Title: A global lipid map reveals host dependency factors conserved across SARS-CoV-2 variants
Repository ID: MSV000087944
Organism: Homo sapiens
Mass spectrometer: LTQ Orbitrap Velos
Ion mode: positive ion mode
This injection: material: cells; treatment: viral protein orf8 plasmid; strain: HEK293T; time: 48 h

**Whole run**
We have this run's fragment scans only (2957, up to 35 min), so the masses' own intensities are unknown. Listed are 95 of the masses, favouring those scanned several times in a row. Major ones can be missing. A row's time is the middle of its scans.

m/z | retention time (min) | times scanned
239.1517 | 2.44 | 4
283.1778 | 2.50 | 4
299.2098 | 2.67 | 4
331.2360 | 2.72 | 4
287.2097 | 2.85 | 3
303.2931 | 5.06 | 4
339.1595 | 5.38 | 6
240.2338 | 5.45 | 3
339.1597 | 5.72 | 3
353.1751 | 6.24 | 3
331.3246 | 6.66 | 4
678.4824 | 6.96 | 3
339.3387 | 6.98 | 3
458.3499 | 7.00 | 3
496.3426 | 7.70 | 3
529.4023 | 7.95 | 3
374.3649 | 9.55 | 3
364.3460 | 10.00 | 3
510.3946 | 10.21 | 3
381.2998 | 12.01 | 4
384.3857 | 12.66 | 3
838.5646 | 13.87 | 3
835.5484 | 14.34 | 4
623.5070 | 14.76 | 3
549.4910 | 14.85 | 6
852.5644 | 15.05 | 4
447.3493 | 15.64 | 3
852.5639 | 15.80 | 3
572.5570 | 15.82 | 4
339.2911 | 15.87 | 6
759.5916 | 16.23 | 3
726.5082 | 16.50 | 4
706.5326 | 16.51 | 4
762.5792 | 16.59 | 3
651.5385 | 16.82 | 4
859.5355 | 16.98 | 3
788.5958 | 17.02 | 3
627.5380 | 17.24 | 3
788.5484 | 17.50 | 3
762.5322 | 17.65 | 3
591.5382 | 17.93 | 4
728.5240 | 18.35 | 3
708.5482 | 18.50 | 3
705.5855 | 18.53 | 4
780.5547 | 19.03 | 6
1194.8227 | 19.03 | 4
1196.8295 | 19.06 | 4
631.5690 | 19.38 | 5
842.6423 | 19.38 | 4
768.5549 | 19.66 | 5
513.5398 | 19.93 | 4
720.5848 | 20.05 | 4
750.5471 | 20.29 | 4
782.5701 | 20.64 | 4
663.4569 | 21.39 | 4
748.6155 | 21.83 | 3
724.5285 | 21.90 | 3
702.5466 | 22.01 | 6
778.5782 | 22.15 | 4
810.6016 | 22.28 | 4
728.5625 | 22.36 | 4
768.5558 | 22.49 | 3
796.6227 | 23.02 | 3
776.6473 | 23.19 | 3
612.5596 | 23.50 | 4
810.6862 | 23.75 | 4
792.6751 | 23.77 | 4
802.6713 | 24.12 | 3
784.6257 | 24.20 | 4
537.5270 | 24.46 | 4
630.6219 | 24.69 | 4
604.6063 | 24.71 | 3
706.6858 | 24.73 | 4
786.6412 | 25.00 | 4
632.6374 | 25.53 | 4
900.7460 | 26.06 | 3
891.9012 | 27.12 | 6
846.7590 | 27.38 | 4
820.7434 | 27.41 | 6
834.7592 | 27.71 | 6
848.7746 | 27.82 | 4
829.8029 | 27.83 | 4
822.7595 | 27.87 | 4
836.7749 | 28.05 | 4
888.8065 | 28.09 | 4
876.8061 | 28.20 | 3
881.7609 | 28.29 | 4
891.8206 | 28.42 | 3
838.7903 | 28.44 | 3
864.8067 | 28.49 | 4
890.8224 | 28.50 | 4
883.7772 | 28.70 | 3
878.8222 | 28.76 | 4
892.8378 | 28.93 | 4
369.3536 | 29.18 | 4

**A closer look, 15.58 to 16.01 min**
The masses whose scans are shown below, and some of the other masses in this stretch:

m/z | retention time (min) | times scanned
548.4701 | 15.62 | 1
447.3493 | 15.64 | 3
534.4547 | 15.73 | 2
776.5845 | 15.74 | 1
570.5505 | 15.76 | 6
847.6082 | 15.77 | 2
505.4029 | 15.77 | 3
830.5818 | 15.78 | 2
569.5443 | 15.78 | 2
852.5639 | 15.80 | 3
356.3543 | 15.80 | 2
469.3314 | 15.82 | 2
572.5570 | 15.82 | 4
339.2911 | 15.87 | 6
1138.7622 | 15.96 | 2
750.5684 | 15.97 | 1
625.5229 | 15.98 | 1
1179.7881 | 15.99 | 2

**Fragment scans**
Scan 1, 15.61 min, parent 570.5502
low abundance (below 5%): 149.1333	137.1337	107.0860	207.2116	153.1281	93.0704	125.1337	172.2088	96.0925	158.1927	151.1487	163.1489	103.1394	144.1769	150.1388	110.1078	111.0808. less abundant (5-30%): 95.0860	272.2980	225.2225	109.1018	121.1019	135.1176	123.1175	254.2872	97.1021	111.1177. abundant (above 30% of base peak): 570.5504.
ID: Fragments with one fitting formula: 163.1489 C12H19+, 153.1281 C10H17O+, 151.1487 C11H19+, 149.1333 C11H17+, 137.1337 C10H17+, 135.1176 C10H15+, 125.1337 C9H17+, 123.1175 C9H15+, 121.1019 C9H13+, 111.1177 C8H15+, 109.1018 C8H13+, 107.0860 C8H11+, 97.1021 C7H13+, 95.0860 C7H11+, 93.0704 C7H9+. No formula scored well. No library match.

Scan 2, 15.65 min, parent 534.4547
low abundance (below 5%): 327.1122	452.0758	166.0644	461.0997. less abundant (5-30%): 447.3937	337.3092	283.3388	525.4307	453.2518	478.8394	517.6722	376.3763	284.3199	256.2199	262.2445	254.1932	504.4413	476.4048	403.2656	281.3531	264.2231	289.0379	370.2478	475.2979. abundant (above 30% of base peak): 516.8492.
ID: Ion formula probably C33H60NO4+. Much of the strong signal is not assigned to this ion.

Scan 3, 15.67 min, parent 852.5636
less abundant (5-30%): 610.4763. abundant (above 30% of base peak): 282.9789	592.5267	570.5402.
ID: Ion formula probably C43H83NO13P+. This scan alone may not settle the call.

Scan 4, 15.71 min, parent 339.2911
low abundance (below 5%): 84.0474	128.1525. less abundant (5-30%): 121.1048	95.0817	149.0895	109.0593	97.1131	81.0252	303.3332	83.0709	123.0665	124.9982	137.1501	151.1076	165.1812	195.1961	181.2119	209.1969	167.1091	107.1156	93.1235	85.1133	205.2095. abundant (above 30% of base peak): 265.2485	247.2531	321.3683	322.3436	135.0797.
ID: Composition C21H39O3+; not identified further. This scan alone may not settle the call. Much of the strong signal is not assigned to this ion.

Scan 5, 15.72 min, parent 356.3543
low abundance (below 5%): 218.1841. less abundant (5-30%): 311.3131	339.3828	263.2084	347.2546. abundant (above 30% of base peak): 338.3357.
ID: Ion formula probably C22H46NO2+. Much of the strong signal is not assigned to this ion.

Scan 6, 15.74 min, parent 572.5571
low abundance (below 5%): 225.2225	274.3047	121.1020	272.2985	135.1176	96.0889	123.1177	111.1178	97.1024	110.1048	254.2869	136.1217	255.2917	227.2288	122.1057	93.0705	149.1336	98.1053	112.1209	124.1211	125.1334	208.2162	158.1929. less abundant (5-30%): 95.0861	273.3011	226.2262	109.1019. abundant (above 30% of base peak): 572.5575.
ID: Fragments with one fitting formula: 149.1336 C11H17+, 135.1176 C10H15+, 125.1334 C9H17+, 123.1177 C9H15+, 121.1020 C9H13+, 111.1178 C8H15+, 109.1019 C8H13+, 95.0861 C7H11+, 93.0705 C7H9+. No formula scored well. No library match.

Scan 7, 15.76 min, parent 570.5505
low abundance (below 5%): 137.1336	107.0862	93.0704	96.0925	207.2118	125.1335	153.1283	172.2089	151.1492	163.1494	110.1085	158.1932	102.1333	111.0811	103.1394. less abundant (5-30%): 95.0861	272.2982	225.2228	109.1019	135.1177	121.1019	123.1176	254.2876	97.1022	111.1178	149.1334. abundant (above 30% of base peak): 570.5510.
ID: Fragments with one fitting formula: 163.1494 C12H19+, 153.1283 C10H17O+, 151.1492 C11H19+, 149.1334 C11H17+, 137.1336 C10H17+, 135.1177 C10H15+, 125.1335 C9H17+, 123.1176 C9H15+, 121.1019 C9H13+, 111.1178 C8H15+, 109.1019 C8H13+, 107.0862 C8H11+, 97.1022 C7H13+, 95.0861 C7H11+, 93.0704 C7H9+. No formula scored well. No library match.

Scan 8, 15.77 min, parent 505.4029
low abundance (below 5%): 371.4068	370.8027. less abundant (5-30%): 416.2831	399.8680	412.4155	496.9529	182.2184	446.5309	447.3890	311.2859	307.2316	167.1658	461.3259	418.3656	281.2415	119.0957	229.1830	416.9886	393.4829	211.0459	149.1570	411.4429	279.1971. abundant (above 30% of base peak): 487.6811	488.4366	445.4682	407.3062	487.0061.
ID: Ion formula probably C30H53N2O4+. This scan alone may not settle the call. Much of the strong signal is not assigned to this ion.

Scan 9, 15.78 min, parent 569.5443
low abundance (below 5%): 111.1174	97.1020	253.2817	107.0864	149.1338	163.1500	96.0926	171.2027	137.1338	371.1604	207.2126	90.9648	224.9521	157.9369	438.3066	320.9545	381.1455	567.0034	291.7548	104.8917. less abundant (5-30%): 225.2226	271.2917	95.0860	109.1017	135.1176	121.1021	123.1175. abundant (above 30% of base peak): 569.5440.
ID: Fragments with one fitting formula: 149.1338 C11H17+, 137.1338 C10H17+, 135.1176 C10H15+, 123.1175 C9H15+, 121.1021 C9H13+, 111.1174 C8H15+, 109.1017 C8H13+, 107.0864 C8H11+, 97.1020 C7H13+, 95.0860 C7H11+. No formula scored well. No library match.

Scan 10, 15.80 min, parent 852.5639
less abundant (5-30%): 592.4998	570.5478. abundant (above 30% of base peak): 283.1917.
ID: A weak lead: PI 34:2, C43H79O13P, [M+NH4]+.
Annotated peaks: 592.4998 C37H69O3P+•; 570.5478 C35H72NO4+; 283.1917 C16H27O4+

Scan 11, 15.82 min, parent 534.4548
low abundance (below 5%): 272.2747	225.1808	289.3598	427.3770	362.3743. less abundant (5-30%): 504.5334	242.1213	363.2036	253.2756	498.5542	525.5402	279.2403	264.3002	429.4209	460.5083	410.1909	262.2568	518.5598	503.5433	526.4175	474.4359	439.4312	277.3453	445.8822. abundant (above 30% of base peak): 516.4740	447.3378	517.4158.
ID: Ion formula probably C33H60NO4+. This scan alone may not settle the call. Much of the strong signal is not assigned to this ion.

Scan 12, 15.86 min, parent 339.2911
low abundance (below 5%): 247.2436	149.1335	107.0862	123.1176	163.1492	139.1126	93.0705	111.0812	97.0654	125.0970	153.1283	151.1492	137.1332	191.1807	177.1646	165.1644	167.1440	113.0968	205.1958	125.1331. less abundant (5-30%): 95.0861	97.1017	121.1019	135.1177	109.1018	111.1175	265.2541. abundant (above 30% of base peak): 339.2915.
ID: Ion C21H39O3+, likely [M+H-H2O]+ of C21H40O4; structure open.
Annotated peaks: 339.2915 C21H39O3+ precursor; 265.2541 C18H33O+; 247.2436 C18H31+; 205.1958 C15H25+; 191.1807 C14H23+; 177.1646 C13H21+; 167.1440 C11H19O+; 165.1644 C12H21+; 163.1492 C12H19+; 153.1283 C10H17O+; 151.1492 C11H19+; 149.1335 C11H17+; 139.1126 C9H15O+; 137.1332 C10H17+; 135.1177 C10H15+; 125.1331 C9H17+; 125.0970 C8H13O+; 123.1176 C9H15+; 121.1019 C9H13+; 113.0968 C7H13O+; 111.1175 C8H15+; 111.0812 C7H11O+; 109.1018 C8H13+; 107.0862 C8H11+; 97.1017 C7H13+; 97.0654 C6H9O+; 95.0861 C7H11+; 93.0705 C7H9+

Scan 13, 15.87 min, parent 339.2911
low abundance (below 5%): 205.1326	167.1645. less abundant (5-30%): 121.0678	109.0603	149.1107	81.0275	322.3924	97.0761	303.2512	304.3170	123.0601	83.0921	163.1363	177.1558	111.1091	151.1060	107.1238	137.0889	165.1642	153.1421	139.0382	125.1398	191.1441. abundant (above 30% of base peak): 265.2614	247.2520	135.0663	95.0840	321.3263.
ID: Ion formula probably C21H39O3+. This scan alone may not settle the call. Much of the strong signal is not assigned to this ion.

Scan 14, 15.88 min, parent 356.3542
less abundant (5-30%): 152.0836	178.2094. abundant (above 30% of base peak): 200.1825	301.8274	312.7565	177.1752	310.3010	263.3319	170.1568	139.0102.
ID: Ion formula probably C22H46NO2+. Much of the strong signal is not assigned to this ion.

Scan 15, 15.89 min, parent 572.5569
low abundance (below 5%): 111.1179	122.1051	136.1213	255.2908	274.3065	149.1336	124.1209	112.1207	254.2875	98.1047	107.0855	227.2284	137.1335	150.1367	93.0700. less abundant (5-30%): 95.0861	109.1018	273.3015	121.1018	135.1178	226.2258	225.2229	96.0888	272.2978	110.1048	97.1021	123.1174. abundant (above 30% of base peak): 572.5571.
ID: Fragments with one fitting formula: 149.1336 C11H17+, 137.1335 C10H17+, 135.1178 C10H15+, 123.1174 C9H15+, 121.1018 C9H13+, 111.1179 C8H15+, 109.1018 C8H13+, 97.1021 C7H13+, 95.0861 C7H11+, 93.0700 C7H9+. No formula scored well. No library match.

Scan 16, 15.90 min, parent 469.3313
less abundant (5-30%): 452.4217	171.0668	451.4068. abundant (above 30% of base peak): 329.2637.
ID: Ion formula probably C28H46NaO4+. This ion alone may not settle the call.

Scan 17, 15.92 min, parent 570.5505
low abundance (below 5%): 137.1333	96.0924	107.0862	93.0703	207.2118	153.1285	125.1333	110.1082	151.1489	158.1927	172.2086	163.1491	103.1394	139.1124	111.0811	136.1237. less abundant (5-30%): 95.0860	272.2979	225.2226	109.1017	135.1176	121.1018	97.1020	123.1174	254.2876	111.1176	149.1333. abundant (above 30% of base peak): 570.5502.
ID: Fragments with one fitting formula: 163.1491 C12H19+, 153.1285 C10H17O+, 151.1489 C11H19+, 149.1333 C11H17+, 137.1333 C10H17+, 135.1176 C10H15+, 125.1333 C9H17+, 123.1174 C9H15+, 121.1018 C9H13+, 111.1176 C8H15+, 109.1017 C8H13+, 107.0862 C8H11+, 97.1020 C7H13+, 95.0860 C7H11+, 93.0703 C7H9+. No formula scored well. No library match.

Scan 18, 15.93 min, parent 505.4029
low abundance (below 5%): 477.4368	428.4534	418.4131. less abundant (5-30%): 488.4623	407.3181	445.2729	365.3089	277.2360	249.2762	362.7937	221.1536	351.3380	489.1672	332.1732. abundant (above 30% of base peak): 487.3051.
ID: Ion formula probably C30H53N2O4+. This scan alone may not settle the call. Much of the strong signal is not assigned to this ion.

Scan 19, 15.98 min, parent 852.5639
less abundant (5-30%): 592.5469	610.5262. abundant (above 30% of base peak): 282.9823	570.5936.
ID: Ion formula probably C43H83NO13P+. This scan alone may not settle the call.

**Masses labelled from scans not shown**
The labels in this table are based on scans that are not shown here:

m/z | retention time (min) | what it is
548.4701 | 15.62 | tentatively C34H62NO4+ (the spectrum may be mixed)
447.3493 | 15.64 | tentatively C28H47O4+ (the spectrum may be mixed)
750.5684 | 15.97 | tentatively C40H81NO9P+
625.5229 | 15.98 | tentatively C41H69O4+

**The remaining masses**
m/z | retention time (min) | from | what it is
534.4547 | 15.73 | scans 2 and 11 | tentatively C33H60NO4+ (the spectrum may be mixed)
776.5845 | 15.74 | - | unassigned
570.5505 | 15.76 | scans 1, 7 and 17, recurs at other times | unassigned (perhaps background, or a peak's tail)
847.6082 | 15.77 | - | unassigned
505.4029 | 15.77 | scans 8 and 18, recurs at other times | tentatively C30H53N2O4+ (the spectrum may be mixed) (perhaps background, or a peak's tail)
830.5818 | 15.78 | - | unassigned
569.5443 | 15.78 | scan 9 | unassigned
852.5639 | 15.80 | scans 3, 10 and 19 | tentatively PI 34:2, C43H79O13P [M+NH4]+
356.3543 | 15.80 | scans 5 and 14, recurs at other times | tentatively C22H46NO2+ (the spectrum may be mixed) (perhaps background, or a peak's tail)
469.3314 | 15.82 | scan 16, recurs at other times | tentatively C28H46NaO4+ (perhaps background, or a peak's tail)
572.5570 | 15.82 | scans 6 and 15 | unassigned
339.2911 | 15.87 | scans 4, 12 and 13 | probably C21H40O4 [M+H-H2O]+
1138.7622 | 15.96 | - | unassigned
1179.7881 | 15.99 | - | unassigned